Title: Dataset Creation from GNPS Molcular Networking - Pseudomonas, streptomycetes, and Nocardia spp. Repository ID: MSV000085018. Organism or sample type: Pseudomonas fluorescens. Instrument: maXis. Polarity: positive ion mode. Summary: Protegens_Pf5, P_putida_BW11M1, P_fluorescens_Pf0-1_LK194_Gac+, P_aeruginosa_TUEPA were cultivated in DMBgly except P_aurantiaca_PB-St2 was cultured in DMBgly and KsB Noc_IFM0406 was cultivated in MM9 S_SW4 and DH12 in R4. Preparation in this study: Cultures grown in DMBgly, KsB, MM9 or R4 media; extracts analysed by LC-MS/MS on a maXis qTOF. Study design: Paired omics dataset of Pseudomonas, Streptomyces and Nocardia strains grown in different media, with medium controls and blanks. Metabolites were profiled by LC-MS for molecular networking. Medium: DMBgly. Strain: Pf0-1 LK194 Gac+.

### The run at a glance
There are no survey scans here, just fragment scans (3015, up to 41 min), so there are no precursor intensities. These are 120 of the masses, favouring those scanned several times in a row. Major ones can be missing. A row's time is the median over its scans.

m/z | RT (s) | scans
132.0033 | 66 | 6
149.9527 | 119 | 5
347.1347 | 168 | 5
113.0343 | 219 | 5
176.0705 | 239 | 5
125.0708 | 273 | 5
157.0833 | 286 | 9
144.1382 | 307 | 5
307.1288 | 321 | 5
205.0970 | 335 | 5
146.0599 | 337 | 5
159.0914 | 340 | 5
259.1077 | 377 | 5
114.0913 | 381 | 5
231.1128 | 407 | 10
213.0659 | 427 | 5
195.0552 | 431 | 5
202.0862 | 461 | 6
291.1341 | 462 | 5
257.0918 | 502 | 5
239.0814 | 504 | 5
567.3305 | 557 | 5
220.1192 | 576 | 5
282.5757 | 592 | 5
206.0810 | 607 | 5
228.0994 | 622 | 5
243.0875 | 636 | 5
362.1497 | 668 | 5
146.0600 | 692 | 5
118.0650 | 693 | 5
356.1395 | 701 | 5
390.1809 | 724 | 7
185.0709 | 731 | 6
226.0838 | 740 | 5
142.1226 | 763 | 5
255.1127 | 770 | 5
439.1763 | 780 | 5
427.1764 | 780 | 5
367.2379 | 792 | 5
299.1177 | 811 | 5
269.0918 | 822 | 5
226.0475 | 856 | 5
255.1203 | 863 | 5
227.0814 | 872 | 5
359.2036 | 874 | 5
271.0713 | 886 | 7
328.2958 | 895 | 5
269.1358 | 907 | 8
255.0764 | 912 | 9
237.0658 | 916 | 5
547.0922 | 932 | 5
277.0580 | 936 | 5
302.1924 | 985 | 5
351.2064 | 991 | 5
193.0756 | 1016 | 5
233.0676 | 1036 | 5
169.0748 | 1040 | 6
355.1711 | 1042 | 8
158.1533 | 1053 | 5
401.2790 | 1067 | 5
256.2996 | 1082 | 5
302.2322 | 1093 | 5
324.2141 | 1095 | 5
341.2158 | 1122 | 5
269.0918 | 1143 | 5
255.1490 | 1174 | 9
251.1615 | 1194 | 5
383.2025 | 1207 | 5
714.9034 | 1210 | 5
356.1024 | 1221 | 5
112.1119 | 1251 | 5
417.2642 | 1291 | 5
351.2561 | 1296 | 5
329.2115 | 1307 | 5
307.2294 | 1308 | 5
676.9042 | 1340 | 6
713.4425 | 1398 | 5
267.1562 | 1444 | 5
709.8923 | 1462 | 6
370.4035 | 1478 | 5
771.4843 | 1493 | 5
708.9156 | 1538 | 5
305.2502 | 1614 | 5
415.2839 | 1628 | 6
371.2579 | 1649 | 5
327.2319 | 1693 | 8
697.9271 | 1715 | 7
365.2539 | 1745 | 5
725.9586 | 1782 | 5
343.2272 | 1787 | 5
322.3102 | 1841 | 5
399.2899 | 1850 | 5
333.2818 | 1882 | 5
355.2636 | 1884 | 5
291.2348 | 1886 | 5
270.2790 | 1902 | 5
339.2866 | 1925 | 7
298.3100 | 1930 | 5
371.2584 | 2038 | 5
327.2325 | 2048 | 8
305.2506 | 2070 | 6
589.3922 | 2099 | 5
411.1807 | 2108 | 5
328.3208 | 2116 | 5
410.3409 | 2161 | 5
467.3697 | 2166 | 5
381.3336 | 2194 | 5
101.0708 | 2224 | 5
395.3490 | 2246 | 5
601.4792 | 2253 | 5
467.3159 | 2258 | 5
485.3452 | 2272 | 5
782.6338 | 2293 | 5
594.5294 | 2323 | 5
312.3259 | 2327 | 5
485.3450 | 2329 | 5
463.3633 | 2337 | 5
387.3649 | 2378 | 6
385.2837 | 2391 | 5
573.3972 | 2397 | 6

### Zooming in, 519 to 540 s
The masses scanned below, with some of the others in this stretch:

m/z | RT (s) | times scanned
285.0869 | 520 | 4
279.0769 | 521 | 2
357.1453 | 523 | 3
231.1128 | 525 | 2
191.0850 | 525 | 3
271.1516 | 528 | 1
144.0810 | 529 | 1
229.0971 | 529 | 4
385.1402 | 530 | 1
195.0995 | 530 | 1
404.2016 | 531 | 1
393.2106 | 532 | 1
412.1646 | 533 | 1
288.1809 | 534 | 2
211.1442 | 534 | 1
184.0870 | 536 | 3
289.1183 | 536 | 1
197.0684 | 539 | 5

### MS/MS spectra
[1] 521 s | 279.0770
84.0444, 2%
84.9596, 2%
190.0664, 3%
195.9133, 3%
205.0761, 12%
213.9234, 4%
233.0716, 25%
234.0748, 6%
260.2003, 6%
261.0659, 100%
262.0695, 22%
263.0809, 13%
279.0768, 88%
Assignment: Ion C16H11N2O3+, likely [M+H]+ of C16H10N2O3; structure open. Estimated probability 0.91.

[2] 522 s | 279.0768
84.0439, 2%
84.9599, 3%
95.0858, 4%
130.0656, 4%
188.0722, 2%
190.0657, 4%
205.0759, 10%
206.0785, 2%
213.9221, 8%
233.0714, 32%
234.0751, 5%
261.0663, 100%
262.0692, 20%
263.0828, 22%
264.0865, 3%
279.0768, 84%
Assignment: Ion C16H11N2O3+, likely [M+H]+ of C16H10N2O3; structure open. Estimated probability 0.90.

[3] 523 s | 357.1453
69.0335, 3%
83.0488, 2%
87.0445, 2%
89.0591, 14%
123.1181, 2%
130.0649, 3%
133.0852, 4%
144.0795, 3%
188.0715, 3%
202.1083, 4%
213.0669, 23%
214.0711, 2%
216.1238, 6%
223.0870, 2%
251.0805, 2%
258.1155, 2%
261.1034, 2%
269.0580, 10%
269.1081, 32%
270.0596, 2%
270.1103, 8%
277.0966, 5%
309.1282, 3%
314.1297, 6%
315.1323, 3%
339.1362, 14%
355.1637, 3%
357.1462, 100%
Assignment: Losses from the precursor: H2O to 339.1362. Fragments with one fitting formula: 130.0649 C9H8N+, 89.0591 C4H9O2+, 87.0445 C4H7O2+.

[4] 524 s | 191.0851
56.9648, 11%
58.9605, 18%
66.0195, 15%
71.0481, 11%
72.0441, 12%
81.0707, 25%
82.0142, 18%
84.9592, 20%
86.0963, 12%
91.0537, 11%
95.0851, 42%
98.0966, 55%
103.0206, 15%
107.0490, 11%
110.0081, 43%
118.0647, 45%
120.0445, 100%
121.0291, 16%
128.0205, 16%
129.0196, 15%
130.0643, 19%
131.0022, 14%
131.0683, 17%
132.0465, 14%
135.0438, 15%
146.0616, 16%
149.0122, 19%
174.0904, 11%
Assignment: Tentative composition C7H15N2O2S+. The call may need more than this one scan. Much of the strong signal is not assigned to this ion.

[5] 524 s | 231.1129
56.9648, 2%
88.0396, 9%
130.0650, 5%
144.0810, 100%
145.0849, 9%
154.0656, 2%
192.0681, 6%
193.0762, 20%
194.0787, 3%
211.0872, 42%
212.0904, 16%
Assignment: Likely COC(=O)C1Cc2c([nH]c3ccccc23)CN1 or a close isomer (C13H14N2O2, [M+H]+). Estimated probability 0.76.
Structure candidates for C13H14N2O2 [M+H]+, most likely first: COC(=O)C1Cc2c([nH]c3ccccc23)CN1: 38%; none of these: 62%

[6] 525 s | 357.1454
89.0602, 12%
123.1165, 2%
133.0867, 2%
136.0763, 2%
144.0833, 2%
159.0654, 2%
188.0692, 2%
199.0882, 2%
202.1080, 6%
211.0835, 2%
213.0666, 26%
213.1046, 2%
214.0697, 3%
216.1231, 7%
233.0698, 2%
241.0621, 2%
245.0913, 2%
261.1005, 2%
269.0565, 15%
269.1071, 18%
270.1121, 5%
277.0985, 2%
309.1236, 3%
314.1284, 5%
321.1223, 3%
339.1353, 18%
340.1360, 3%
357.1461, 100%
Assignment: Candidate ion formulas, none certain: C19H21N2O5+, score 0.31. Losses from the precursor: H2O to 339.1353. Fragments with one fitting formula: 136.0763 C8H10NO+, 133.0867 C6H13O3+, 123.1165 C9H15+, 89.0602 C4H9O2+.

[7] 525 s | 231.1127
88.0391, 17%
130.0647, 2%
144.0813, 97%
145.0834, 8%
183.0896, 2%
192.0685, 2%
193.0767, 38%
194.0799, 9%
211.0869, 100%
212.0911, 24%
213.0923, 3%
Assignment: Composition C13H15N2O2+; not identified further.

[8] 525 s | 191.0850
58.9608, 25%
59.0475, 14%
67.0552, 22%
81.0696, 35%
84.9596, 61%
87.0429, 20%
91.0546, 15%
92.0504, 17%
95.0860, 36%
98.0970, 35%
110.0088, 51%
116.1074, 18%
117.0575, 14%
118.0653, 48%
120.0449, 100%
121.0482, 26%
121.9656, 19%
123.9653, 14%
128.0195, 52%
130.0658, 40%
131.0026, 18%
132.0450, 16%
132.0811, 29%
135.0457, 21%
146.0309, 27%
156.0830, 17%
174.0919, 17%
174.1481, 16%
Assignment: Tentative composition C7H15N2O2S+. The call may need more than this one scan. Much of the strong signal is not assigned to this ion.

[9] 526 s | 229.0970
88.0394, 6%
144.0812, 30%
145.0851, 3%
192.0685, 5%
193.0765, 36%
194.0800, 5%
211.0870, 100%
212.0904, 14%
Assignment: Composition C13H13N2O2+; not identified further. Estimated probability 0.99. Class: Harmala alkaloids.

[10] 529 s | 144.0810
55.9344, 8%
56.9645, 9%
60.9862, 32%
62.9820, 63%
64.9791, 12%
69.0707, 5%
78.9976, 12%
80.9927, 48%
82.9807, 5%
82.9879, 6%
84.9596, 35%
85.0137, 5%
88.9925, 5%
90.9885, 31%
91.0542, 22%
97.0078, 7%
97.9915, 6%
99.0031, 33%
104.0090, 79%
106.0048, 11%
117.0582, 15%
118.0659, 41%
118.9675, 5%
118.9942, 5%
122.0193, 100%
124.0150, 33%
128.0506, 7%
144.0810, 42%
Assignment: Tentative composition C10H10N+. Possibly formed in the source. Much of the strong signal is not assigned to this ion.

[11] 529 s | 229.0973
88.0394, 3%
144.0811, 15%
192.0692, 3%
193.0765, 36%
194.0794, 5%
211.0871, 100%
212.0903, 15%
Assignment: Tentatively 1-(9H-pyrido[3,4-b]indol-1-yl)ethane-1,2-diol, OCC(O)c1nccc2c1[nH]c1ccccc12 or a related isomer (C13H12N2O2, [M+H]+). Estimated probability 0.52. Class: Harmala alkaloids.
Structure candidates for C13H12N2O2 [M+H]+, most likely first: 1-(9H-pyrido[3,4-b]indol-1-yl)ethane-1,2-diol, OCC(O)c1nccc2c1[nH]c1ccccc12: 37%; [1-(hydroxymethyl)-9H-pyrido[3,4-b]indol-3-yl]methanol, OCc1cc2c([nH]c3ccccc32)c(CO)n1: 3%; none of these: 60%

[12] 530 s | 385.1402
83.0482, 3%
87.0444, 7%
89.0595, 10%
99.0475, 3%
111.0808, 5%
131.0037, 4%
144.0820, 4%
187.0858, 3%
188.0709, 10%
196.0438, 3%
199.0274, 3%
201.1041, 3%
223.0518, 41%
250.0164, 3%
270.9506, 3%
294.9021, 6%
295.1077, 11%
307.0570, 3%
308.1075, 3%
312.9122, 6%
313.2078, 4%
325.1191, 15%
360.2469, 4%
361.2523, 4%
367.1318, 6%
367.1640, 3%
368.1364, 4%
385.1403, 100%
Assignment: Losses from the precursor: H2O to 367.1318, C2H4O2 to 325.1191. Fragments with one fitting formula: 111.0808 C7H11O+, 89.0595 C4H9O2+, 87.0444 C4H7O2+.

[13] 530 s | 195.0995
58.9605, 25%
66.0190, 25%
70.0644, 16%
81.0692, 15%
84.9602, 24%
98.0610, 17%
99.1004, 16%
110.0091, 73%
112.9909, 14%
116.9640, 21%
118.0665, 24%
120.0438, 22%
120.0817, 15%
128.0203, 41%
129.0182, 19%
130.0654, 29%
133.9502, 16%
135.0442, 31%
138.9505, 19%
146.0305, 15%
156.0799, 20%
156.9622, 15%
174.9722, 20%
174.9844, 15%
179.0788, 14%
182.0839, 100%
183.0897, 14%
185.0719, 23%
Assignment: Fragments with one fitting formula: 120.0817 C8H10N+.

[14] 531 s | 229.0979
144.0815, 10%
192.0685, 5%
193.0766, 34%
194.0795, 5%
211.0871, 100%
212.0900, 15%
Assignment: Tentatively 1-(9H-pyrido[3,4-b]indol-1-yl)ethane-1,2-diol, OCC(O)c1nccc2c1[nH]c1ccccc12 or a related isomer (C13H12N2O2, [M+H]+). Estimated probability 0.52. Class: Harmala alkaloids.
Structure candidates for C13H12N2O2 [M+H]+, most likely first: 1-(9H-pyrido[3,4-b]indol-1-yl)ethane-1,2-diol, OCC(O)c1nccc2c1[nH]c1ccccc12: 37%; [1-(hydroxymethyl)-9H-pyrido[3,4-b]indol-3-yl]methanol, OCc1cc2c([nH]c3ccccc32)c(CO)n1: 3%; none of these: 60%

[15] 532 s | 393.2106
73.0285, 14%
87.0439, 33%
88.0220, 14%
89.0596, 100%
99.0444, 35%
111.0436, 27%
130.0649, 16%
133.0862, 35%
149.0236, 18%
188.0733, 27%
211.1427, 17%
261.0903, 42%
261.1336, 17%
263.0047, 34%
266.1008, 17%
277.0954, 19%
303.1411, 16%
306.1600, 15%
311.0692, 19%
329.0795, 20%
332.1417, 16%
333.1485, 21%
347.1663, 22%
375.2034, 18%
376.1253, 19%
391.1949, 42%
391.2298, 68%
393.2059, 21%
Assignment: Fragments with one fitting formula: 133.0862 C6H13O3+, 130.0649 C9H8N+, 99.0444 C5H7O2+, 89.0596 C4H9O2+, 87.0439 C4H7O2+.

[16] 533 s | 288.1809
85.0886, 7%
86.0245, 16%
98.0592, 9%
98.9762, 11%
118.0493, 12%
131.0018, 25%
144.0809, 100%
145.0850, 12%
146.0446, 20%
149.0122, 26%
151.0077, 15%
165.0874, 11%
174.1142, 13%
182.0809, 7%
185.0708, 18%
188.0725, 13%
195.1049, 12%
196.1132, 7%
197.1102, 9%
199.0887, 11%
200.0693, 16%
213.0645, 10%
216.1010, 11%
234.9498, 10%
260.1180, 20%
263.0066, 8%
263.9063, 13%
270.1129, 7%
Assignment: Candidate ion formulas, none certain: C14H26NO5+, score 0.15. Fragments with one fitting formula: 118.0493 C4H8NO3+, 86.0245 C3H4NO2+.

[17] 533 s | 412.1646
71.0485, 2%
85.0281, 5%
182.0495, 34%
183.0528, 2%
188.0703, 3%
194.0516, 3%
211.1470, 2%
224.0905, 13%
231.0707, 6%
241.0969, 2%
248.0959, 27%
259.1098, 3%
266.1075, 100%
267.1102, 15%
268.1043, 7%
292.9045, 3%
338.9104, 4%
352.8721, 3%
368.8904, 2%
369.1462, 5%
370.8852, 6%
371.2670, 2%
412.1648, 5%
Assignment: Losses from the precursor: C6H10O4 to 266.1075. Fragments with one fitting formula: 85.0281 C4H5O2+.

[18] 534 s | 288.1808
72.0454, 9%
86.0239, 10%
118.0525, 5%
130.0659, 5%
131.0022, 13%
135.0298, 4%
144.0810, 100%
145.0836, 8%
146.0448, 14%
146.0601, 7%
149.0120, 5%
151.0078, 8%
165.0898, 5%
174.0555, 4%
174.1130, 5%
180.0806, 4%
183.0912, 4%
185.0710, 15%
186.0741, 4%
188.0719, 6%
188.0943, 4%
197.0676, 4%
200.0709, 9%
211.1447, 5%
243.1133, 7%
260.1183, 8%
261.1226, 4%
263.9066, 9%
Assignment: Candidate ion formulas, none certain: C14H26NO5+, score 0.10. Fragments with one fitting formula: 174.1130 C8H16NO3+, 86.0239 C3H4NO2+.

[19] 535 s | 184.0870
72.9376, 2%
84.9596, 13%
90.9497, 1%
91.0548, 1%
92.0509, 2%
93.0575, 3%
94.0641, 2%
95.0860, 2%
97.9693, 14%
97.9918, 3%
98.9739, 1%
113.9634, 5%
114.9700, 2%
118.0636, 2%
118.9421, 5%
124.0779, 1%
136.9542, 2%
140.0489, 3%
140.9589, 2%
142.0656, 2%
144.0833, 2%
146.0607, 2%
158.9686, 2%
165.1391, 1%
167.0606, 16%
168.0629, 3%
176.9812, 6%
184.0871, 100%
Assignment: Ion C11H10N3+, likely [M+H]+ of C11H9N3; structure open.

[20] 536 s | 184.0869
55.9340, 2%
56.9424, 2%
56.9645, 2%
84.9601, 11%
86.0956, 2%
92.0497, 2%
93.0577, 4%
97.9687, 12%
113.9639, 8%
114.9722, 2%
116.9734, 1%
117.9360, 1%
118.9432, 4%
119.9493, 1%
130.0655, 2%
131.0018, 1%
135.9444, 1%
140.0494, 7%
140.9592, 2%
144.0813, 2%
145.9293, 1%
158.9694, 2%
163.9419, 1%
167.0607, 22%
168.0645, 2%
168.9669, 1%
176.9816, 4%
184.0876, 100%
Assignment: Ion C11H10N3+, likely [M+H]+ of C11H9N3; structure open.

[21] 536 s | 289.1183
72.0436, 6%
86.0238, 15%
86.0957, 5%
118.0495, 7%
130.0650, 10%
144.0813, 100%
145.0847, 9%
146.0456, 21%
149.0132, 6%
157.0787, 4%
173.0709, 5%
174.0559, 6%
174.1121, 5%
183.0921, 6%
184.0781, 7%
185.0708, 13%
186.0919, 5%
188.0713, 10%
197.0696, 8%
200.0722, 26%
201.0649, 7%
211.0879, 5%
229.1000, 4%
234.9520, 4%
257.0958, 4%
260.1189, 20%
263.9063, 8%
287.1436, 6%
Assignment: Ion C15H17N2O4+, likely [M+H]+ of C15H16N2O4; structure open. Estimated probability 0.83.

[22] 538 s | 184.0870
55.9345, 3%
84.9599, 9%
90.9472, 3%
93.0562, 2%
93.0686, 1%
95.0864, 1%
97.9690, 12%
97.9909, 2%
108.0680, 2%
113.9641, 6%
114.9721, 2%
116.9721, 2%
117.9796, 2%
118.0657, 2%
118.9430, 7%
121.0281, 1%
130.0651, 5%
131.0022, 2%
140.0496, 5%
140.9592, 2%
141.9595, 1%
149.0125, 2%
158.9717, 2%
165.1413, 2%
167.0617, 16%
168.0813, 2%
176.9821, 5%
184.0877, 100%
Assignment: Tentative composition C11H10N3+.

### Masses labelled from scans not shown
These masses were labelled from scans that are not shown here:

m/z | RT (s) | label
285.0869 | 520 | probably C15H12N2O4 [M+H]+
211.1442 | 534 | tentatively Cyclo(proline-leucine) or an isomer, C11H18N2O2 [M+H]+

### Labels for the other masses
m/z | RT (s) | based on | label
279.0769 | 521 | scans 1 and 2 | probably C16H10N2O3 [M+H]+
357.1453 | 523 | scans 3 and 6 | unlabelled
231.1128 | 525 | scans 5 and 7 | likely COC(=O)C1Cc2c([nH]c3ccccc23)CN1 or an isomer, C13H14N2O2 [M+H]+
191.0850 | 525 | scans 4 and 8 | tentatively C7H15N2O2S+ (the spectrum may be mixed)
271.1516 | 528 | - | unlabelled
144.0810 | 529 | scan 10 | tentatively C10H10N+ (the spectrum may be mixed)
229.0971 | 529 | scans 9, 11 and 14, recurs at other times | tentatively 1-(9H-pyrido[3,4-b]indol-1-yl)ethane-1,2-diol or an isomer, C13H12N2O2 [M+H]+ (perhaps background, or a peak's tail)
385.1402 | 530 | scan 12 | unlabelled
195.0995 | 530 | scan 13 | unlabelled
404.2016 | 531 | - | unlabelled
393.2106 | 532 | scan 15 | unlabelled
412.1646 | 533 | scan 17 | unlabelled
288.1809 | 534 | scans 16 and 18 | unlabelled
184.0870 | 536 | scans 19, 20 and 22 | probably C11H9N3 [M+H]+
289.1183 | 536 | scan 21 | probably C15H16N2O4 [M+H]+
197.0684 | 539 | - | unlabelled